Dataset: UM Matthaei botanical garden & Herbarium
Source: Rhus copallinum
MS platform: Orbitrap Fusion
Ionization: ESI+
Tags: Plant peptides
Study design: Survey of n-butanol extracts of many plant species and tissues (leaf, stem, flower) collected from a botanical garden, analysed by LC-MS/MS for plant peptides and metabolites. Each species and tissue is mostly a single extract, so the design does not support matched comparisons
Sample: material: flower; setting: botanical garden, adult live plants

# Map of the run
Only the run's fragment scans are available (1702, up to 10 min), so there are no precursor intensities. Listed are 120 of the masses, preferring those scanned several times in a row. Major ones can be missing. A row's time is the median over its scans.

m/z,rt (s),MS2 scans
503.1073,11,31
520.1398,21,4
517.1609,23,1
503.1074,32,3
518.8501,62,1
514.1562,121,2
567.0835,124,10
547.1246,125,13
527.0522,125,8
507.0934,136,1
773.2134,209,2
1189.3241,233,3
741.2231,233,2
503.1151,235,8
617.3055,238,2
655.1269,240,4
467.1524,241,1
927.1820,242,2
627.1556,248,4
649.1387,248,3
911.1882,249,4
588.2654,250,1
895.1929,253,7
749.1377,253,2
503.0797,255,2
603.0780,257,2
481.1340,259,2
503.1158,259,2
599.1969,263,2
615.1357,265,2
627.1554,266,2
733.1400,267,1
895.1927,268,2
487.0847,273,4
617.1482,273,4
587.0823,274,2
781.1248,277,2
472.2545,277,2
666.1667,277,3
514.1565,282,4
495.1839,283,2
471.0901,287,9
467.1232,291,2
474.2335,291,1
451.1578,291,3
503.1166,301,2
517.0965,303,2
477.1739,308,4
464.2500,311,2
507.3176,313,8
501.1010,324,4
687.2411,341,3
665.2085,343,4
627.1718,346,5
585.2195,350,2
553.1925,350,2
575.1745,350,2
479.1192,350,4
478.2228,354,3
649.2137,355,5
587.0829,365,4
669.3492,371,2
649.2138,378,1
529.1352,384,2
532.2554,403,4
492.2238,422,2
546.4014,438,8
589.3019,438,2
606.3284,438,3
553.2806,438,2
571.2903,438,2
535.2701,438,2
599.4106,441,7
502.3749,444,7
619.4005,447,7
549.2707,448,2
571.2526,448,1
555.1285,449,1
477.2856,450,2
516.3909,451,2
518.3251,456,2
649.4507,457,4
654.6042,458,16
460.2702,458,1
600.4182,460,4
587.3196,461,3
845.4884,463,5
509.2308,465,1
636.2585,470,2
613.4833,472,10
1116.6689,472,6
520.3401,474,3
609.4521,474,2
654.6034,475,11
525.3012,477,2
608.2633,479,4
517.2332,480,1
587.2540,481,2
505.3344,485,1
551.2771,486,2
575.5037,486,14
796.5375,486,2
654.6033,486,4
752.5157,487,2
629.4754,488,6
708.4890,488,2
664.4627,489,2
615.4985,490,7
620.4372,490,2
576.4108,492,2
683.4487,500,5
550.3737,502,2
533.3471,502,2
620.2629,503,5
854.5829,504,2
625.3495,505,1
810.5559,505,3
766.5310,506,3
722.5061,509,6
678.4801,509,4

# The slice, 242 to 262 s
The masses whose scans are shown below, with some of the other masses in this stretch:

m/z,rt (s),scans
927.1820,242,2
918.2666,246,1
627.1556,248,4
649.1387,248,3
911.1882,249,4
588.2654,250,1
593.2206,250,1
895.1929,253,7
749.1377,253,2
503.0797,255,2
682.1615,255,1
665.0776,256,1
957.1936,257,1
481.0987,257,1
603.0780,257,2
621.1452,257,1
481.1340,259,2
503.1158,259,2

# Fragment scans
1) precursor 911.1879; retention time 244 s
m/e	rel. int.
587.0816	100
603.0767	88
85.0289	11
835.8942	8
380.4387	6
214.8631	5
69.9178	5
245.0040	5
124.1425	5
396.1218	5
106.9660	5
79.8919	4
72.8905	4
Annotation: C42H39O23+; most likely C42H38O23 as [M+H]+. No structure assigned.
Candidates for C42H38O23 [M+H]+, with the chance of each:
  CC1OC(Oc2c(-c3cc(O)c(O)c(O)c3)oc3cc(Oc4cc(O)c5c(=O)c(OC6OC(C)C(O)C(O)C6O)c(-c6cc(O)c(O)c(O)c6)oc5c4)cc(O)c3c2=O)C(O)C(O)C1O: 0.05
  O=c1c(OC2OC(CO)C(O)C(O)C2O)c(-c2ccc(O)c(Oc3cc(-c4oc5cc(O)cc(O)c5c(=O)c4OC4OC(CO)C(O)C(O)C4O)ccc3O)c2)oc2cc(O)cc(O)c12: 0.03
  CC1OC(OCC2OC(Oc3c(-c4ccc(O)c(O)c4)oc4c(C56OC5(c5ccc(O)c(O)c5)Oc5cc(O)cc(O)c5C6=O)c(O)cc(O)c4c3=O)C(O)C(O)C2O)C(O)C(O)C1O (in silico): 0.03
  something else: 0.89
Annotated peaks:
  85.0289 C4H5O2+
  587.0816 C30H19O13+
  603.0767 C30H19O14+

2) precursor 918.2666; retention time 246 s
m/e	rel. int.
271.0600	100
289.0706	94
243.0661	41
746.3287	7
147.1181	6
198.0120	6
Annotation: C42H48NO22+; most likely C42H44O22 as [M+NH4]+. No structure assigned.
Annotated peaks:
  243.0661 C14H11O4+
  271.0600 C15H11O5+
  289.0706 C15H13O6+

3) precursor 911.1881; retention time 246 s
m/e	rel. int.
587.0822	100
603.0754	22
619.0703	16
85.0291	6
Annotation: C42H39O23+; most likely C42H38O23 as [M+H]+. No structure assigned.
Candidates for C42H38O23 [M+H]+, with the chance of each:
  CC1OC(Oc2c(-c3cc(O)c(O)c(O)c3)oc3cc(Oc4cc(O)c5c(=O)c(OC6OC(C)C(O)C(O)C6O)c(-c6cc(O)c(O)c(O)c6)oc5c4)cc(O)c3c2=O)C(O)C(O)C1O: 0.24
  something else: 0.76
Annotated peaks:
  85.0291 C4H5O2+
  587.0822 C30H19O13+
  603.0754 C30H19O14+
  619.0703 C30H19O15+

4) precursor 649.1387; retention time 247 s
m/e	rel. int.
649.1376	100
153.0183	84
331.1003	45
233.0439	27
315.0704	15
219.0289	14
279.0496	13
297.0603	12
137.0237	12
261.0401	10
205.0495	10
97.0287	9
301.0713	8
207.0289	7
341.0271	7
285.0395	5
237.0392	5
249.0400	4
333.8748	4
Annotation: Ion formula probably C27H30NaO17+. A better scan would help confirm this.
Candidates for C27H30O17 [M+Na]+, with the chance of each:
  myricetin-O-hexosyl-deoxyhexoside, CC1OC(OC2C(Oc3c(-c4cc(O)c(O)c(O)c4)oc4cc(O)cc(O)c4c3=O)OC(CO)C(O)C2O)C(O)C(O)C1O: 0.13
  myricetin-3-rutinoside, CC1OC(OCC2OC(Oc3c(-c4cc(O)c(O)c(O)c4)oc4cc(O)cc(O)c4c3=O)C(O)C(O)C2O)C(O)C(O)C1O: 0.13
  CC1OC(OCC2OC(Oc3cc(O)c4c(=O)c(O)c(-c5cc(O)c(O)c(O)c5)oc4c3)C(O)C(O)C2O)C(O)C(O)C1O: 0.08
  myricetin 3-O-[beta-glucosyl-(1->2)-rhamnoside], CC1OC(Oc2c(-c3cc(O)c(O)c(O)c3)oc3cc(O)cc(O)c3c2=O)C(OC2OC(CO)C(O)C(O)C2O)C(O)C1O: 0.05
  CC1OC(Oc2c(-c3cc(O)c(O)c(O)c3)oc3cc(O)cc(O)c3c2=O)C(O)C(OC2OC(CO)C(O)C(O)C2O)C1O: 0.04
  something else: 0.57
Annotated peaks:
  97.0287 C5H5O2+
  137.0237 C7H5O3+
  153.0183 C7H5O4+
  205.0495 C11H9O4+
  207.0289 C10H7O5+
  219.0289 C11H7O5+
  233.0439 C12H9O5+
  237.0392 C11H9O6+
  249.0400 C12H9O6+
  261.0401 C13H9O6+
  279.0496 C13H11O7+
  285.0395 C15H9O6+
  297.0603 C13H13O8+
  301.0713 C16H13O6+
  331.1003 C12H20NaO9+
  341.0271 C15H10NaO8+
  649.1376 C27H30NaO17+ precursor

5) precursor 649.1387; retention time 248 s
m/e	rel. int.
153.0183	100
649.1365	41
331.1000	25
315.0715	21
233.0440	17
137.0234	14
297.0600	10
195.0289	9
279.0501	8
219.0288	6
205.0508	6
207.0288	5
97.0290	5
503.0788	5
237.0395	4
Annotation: By mass alone: 97.0290 C5H5O2+. Candidate ion formulas, none certain: C27H30NaO17+ 0.48.

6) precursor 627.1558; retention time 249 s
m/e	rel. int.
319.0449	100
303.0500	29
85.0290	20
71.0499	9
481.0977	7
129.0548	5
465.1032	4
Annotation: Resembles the [M+H]+ spectrum of kaempferol-3-O-rutinoside (CC1OC(OCC2OC(Oc3c(-c4ccc(O)cc4)oc4cc(O)cc(O)c4c3=O)C(O)C(O)C2O)C(O)C(O)C1O, m/z 595.1657); the precursor differs by +O2. Likely C27H30O17, observed as [M+H]+. Suggests two more oxygens. The formula is firmer than the structure.
Annotated peaks:
  71.0499 C4H7O+
  85.0290 C4H5O2+
  129.0548 C6H9O3+
  319.0449 C15H11O8+
  481.0977 C21H21O13+ (C6H10O4 lost)

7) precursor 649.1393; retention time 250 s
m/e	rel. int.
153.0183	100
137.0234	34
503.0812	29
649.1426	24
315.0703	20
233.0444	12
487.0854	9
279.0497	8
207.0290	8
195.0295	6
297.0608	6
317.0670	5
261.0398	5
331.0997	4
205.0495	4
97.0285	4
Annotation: Elutes with scan 6, and the two masses fit one molecule, C27H30O17, as [M+H]+ there and [M+Na]+ here. Tentatively Quercetin 3-O-sophoroside, O=c1c(OC2OC(CO)C(O)C(O)C2OC2OC(CO)C(O)C(O)C2O)c(-c2ccc(O)c(O)c2)oc2cc(O)cc(O)c12 or a related isomer (C27H30O17, [M+Na]+). A better scan would help confirm this.
Annotated peaks:
  97.0285 C5H5O2+
  137.0234 C7H5O3+
  153.0183 C7H5O4+
  195.0295 C9H7O5+
  205.0495 C11H9O4+
  207.0290 C10H7O5+
  233.0444 C12H9O5+
  261.0398 C13H9O6+
  279.0497 C13H11O7+
  297.0608 C13H13O8+
  317.0670 C16H13O7+
  331.0997 C12H20NaO9+
  487.0854 C21H20NaO12+ (C6H10O5 lost)
  503.0812 C21H20NaO13+ (C6H10O4 lost)
  649.1426 C27H30NaO17+ precursor

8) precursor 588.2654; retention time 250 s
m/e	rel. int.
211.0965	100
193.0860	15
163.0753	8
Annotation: Tentatively COc1cc(C(O)C(CO)Oc2c(OC)cc(CCCO)cc2OC)ccc1OC1OC(CO)C(O)C(O)C1O or a related isomer (C27H38O13, [M+NH4]+).
Annotated peaks:
  163.0753 C10H11O2+
  193.0860 C11H13O3+
  211.0965 C11H15O4+

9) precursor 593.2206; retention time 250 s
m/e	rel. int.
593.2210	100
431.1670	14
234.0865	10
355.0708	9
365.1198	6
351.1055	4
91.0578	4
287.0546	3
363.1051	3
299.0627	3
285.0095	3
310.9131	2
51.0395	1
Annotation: Elutes with scan 8, and together they fit one molecule, C27H38O13, as [M+NH4]+ there and [M+Na]+ here. Tentatively COc1cc(C(O)C(CO)Oc2c(OC)cc(CCCO)cc2OC)ccc1OC1OC(CO)C(O)C(O)C1O or a related isomer (C27H38O13, [M+Na]+).
Candidates for C27H38O13 [M+Na]+, with the chance of each:
  COc1cc(C(O)C(CO)Oc2c(OC)cc(CCCO)cc2OC)ccc1OC1OC(CO)C(O)C(O)C1O: 0.41
  something else: 0.59
Annotated peaks:
  234.0865 C11H15NaO4+•
  285.0095 C7H9O12+
  287.0546 C15H11O6+
  299.0627 C9H15O11+
  351.1055 C15H20NaO8+
  363.1051 C16H20NaO8+
  365.1198 C16H22NaO8+
  431.1670 C21H28NaO8+ (C6H10O5 lost)
  593.2210 C27H38NaO13+ precursor

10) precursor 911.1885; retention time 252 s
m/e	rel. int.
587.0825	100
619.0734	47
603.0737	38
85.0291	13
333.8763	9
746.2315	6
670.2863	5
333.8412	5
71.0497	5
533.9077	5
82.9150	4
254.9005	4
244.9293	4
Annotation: Tentatively CC1OC(Oc2c(-c3ccc(O)c(O)c3)oc3cc(OC4OC(COC(=O)C(CC(=O)O)OC(=O)C=Cc5ccc(O)c(O)c5)C(O)C(O)C4O)cc(O)c3c2=O)C(O)C(O)C1O or a related isomer (C40H40O23, [M+Na]+). A better scan would help confirm this.
Candidates for C40H40O23 [M+Na]+, with the chance of each:
  CC1OC(Oc2c(-c3ccc(O)c(O)c3)oc3cc(OC4OC(COC(=O)C(CC(=O)O)OC(=O)C=Cc5ccc(O)c(O)c5)C(O)C(O)C4O)cc(O)c3c2=O)C(O)C(O)C1O: 0.14
  something else: 0.86
Annotated peaks:
  71.0497 C4H7O+
  85.0291 C4H5O2+
  603.0737 C28H20NaO14+

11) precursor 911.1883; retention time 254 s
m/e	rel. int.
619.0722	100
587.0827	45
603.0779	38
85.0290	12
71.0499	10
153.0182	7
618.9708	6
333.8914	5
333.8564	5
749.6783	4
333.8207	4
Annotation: C42H39O23+; most likely C42H38O23 as [M+H]+. No structure assigned.
Candidates for C42H38O23 [M+H]+, with the chance of each:
  CC1OC(Oc2c(-c3cc(O)c(O)c(O)c3)oc3cc(Oc4cc(O)c5c(=O)c(OC6OC(C)C(O)C(O)C6O)c(-c6cc(O)c(O)c(O)c6)oc5c4)cc(O)c3c2=O)C(O)C(O)C1O: 0.24
  something else: 0.76
Annotated peaks:
  71.0499 C4H7O+
  85.0290 C4H5O2+
  153.0182 C7H5O4+
  587.0827 C30H19O13+
  603.0779 C30H19O14+
  618.9708 C20H11O23+
  619.0722 C30H19O15+

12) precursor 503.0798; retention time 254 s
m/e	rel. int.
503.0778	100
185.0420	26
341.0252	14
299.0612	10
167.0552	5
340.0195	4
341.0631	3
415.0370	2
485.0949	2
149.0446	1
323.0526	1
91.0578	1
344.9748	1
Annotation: Tentatively Myricetin-3-O-galactoside, O=c1c(OC2OC(CO)C(O)C(O)C2O)c(-c2cc(O)c(O)c(O)c2)oc2cc(O)cc(O)c12 or a related isomer (C21H20O13, [M+Na]+).
Annotated peaks:
  149.0446 C5H9O5+
  167.0552 C5H11O6+
  185.0420 C6H10NaO5+
  299.0612 C9H15O11+
  323.0526 C16H12NaO6+ (C5H8O7 lost)
  340.0195 C15H9NaO8+•
  341.0631 C16H14NaO7+ (C5H6O6 lost)
  503.0778 C21H20NaO13+ precursor

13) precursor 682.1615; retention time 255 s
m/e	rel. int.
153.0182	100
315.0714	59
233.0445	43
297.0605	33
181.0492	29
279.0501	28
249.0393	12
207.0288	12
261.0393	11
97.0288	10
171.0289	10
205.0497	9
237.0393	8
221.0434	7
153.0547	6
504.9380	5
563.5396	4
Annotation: Ion formula probably C29H32NO18+.
Annotated peaks:
  97.0288 C5H5O2+
  153.0182 C7H5O4+
  153.0547 C8H9O3+
  171.0289 C7H7O5+
  181.0492 C9H9O4+
  205.0497 C11H9O4+
  207.0288 C10H7O5+
  233.0445 C12H9O5+
  237.0393 C11H9O6+
  249.0393 C12H9O6+
  261.0393 C13H9O6+
  279.0501 C13H11O7+
  297.0605 C13H13O8+
  315.0714 C13H15O9+

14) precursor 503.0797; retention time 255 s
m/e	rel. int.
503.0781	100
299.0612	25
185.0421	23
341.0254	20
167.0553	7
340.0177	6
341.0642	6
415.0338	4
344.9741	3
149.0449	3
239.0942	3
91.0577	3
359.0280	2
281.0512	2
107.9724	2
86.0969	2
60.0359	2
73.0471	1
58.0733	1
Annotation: Likely siloxane background ion.

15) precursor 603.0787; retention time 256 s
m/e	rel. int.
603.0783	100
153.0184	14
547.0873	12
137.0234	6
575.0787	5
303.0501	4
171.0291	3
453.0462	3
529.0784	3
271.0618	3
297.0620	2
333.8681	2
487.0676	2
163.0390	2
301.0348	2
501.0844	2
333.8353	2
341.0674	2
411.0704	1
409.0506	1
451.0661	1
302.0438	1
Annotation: Losses from the precursor: C2H2O3 to 529.0784. Candidate ion formulas, none certain: C30H19O14+ 0.33.

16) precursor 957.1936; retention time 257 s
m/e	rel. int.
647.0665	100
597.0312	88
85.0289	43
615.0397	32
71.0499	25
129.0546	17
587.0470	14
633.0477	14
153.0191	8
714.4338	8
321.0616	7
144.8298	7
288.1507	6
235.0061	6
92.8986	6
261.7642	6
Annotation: Ion formula probably C41H42NaO25+. Another ion of the same compound would help confirm this.
Annotated peaks:
  71.0499 C4H7O+
  85.0289 C4H5O2+
  129.0546 C6H9O3+
  153.0191 C7H5O4+
  235.0061 C5H8NaO9+
  321.0616 C15H13O8+
  615.0397 C28H16NaO15+
  633.0477 C28H18NaO16+

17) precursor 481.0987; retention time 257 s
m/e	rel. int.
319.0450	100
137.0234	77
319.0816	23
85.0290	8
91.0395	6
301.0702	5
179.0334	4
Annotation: Comes out with scan 12, and together they fit one molecule, C21H20O13, as [M+Na]+ there and [M+H]+ here. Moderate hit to Myricetin-3-O-galactoside, O=c1c(OC2OC(CO)C(O)C(O)C2O)c(-c2cc(O)c(O)c(O)c2)oc2cc(O)cc(O)c12; C21H20O13 as [M+H]+. The formula is firmer than the structure.
Annotated peaks:
  85.0290 C4H5O2+
  91.0395 C3H7O3+
  319.0450 C15H11O8+ (C6H10O5 lost)

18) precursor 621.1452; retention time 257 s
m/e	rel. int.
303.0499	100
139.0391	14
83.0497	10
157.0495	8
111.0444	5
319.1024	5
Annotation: The ion is C28H29O16+. Class: Flavonoids.
Annotated peaks:
  83.0497 C5H7O+
  111.0444 C6H7O2+
  139.0391 C7H7O3+
  157.0495 C7H9O4+
  303.0499 C15H11O7+
  319.1024 C13H19O9+

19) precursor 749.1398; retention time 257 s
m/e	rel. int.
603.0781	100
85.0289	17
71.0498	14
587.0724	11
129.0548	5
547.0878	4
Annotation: By mass alone: 129.0548 C6H9O3+, 85.0289 C4H5O2+, 71.0498 C4H7O+.

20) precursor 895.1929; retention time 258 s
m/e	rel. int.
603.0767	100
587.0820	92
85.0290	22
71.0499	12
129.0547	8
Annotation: C42H39O22+; most likely C42H38O22 as [M+H]+. No structure assigned. Class: Flavonoids.
Candidates for C42H38O22 [M+H]+, with the chance of each:
  CC1OC(Oc2c(-c3ccc(O)c(O)c3-c3c(O)cc(O)c4c(=O)c(OC5OC(C)C(O)C(O)C5O)c(-c5ccc(O)c(O)c5)oc34)oc3cc(O)cc(O)c3c2=O)C(O)C(O)C1O (in silico): 0.09
  CC1OC(OC2C(Oc3c(-c4ccc(O)c(O)c4)oc4c(C56OC5(c5ccc(O)c(O)c5)Oc5cc(O)cc(O)c5C6=O)c(O)cc(O)c4c3=O)OC(C)C(O)C2O)C(O)C(O)C1O (in silico): 0.05
  something else: 0.86
Annotated peaks:
  71.0499 C4H7O+
  85.0290 C4H5O2+
  129.0547 C6H9O3+
  587.0820 C30H19O13+
  603.0767 C30H19O14+

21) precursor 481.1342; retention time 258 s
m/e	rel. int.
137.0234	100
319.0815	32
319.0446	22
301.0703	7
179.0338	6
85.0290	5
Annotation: C22H25O12+; most likely C22H24O12 as [M+H]+. No structure assigned.
Annotated peaks:
  85.0290 C4H5O2+
  137.0234 C7H5O3+
  179.0338 C9H7O4+
  301.0703 C16H13O6+ (C6H12O6 lost)
  319.0446 C15H11O8+ (C7H14O4 lost)
  319.0815 C16H15O7+ (C6H10O5 lost)

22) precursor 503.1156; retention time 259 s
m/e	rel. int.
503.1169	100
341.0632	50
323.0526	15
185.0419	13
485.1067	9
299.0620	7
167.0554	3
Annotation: Comes out with scan 21, and the two masses fit one molecule, C22H24O12, as [M+H]+ there and [M+Na]+ here. So this ion is probably C22H24NaO12+.
Annotated peaks:
  167.0554 C5H11O6+
  185.0419 C6H10NaO5+
  299.0620 C9H15O11+
  323.0526 C16H12NaO6+ (C6H12O6 lost)
  341.0632 C16H14NaO7+ (C6H10O5 lost)
  485.1067 C22H22NaO11+ (H2O lost)
  503.1169 C22H24NaO12+ precursor

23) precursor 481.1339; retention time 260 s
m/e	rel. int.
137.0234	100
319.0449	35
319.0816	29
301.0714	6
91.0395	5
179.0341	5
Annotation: C22H25O12+; most likely C22H24O12 as [M+H]+. No structure assigned.
Annotated peaks:
  91.0395 C3H7O3+
  137.0234 C7H5O3+
  179.0341 C9H7O4+
  301.0714 C16H13O6+ (C6H12O6 lost)
  319.0449 C15H11O8+ (C7H14O4 lost)
  319.0816 C16H15O7+ (C6H10O5 lost)

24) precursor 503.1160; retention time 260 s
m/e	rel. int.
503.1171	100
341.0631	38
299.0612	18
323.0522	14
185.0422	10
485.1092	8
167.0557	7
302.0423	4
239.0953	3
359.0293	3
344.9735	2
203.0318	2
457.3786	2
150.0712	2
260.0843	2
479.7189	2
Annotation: Comes out with scan 21, and the two masses fit one molecule, C22H24O12, as [M+H]+ there and [M+Na]+ here. So this ion is probably C22H24NaO12+.
Annotated peaks:
  167.0557 C5H11O6+
  185.0422 C6H10NaO5+
  203.0318 C9H8NaO4+
  299.0612 C9H15O11+
  323.0522 C16H12NaO6+ (C6H12O6 lost)
  341.0631 C16H14NaO7+ (C6H10O5 lost)
  503.1171 C22H24NaO12+ precursor

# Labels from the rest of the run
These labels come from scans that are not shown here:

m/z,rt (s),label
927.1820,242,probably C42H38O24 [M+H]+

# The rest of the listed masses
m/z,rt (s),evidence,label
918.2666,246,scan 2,probably C42H44O22 [M+NH4]+
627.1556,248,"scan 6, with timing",probably [M+H]+ of the molecule that gives 649.1387 (tentatively Quercetin 3-O-sophoroside or an isomer)
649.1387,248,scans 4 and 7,"tentatively Quercetin 3-O-sophoroside or an isomer, C27H30O17 [M+Na]+"
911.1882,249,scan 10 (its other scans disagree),"tentatively CC1OC(Oc2c(-c3ccc(O)c(O)c3)oc3cc(OC4OC(COC(=O)C(CC(=O)O)OC(=O)C=Cc5ccc(O)c(O)c5)C(O)C(O)C4O)cc(O)c3c2=O)C(O)C(O)C1O or an isomer, C40H40O23 [M+Na]+"
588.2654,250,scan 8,"tentatively COc1cc(C(O)C(CO)Oc2c(OC)cc(CCCO)cc2OC)ccc1OC1OC(CO)C(O)C(O)C1O or an isomer, C27H38O13 [M+NH4]+"
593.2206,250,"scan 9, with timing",probably [M+Na]+ of the molecule that gives 588.2654 (C27H38O13)
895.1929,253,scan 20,probably C42H38O22 [M+H]+
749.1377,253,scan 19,unassigned
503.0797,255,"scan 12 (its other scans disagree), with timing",probably [M+Na]+ of the molecule that gives 481.0987 (tentatively Myricetin-3-O-galactoside or an isomer)
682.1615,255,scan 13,tentatively C29H32NO18+
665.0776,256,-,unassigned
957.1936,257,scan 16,tentatively C41H42NaO25+
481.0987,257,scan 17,"tentatively Myricetin-3-O-galactoside or an isomer, C21H20O13 [M+H]+"
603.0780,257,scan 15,unassigned
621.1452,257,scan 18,C28H29O16+
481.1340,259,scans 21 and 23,probably C22H24O12 [M+H]+
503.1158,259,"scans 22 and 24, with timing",probably [M+Na]+ of the molecule that gives 481.1340 (C22H24O12)

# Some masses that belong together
- At 248 s, 2 masses probably come from one molecule, tentatively Quercetin 3-O-sophoroside or an isomer (C27H30O17): 649.1387 [M+Na]+ and 627.1556 [M+H]+.
- At 250 s, 2 masses probably come from one molecule, tentatively COc1cc(C(O)C(CO)Oc2c(OC)cc(CCCO)cc2OC)ccc1OC1OC(CO)C(O)C(O)C1O or an isomer (C27H38O13): 588.2654 [M+NH4]+ and 593.2206 [M+Na]+.
- At 257 s, 2 masses probably come from one molecule, tentatively Myricetin-3-O-galactoside or an isomer (C21H20O13): 481.0987 [M+H]+ and 503.0797 [M+Na]+.
- At 259 s, 2 masses probably come from one molecule, C22H24O12: 481.1340 [M+H]+ and 503.1158 [M+Na]+.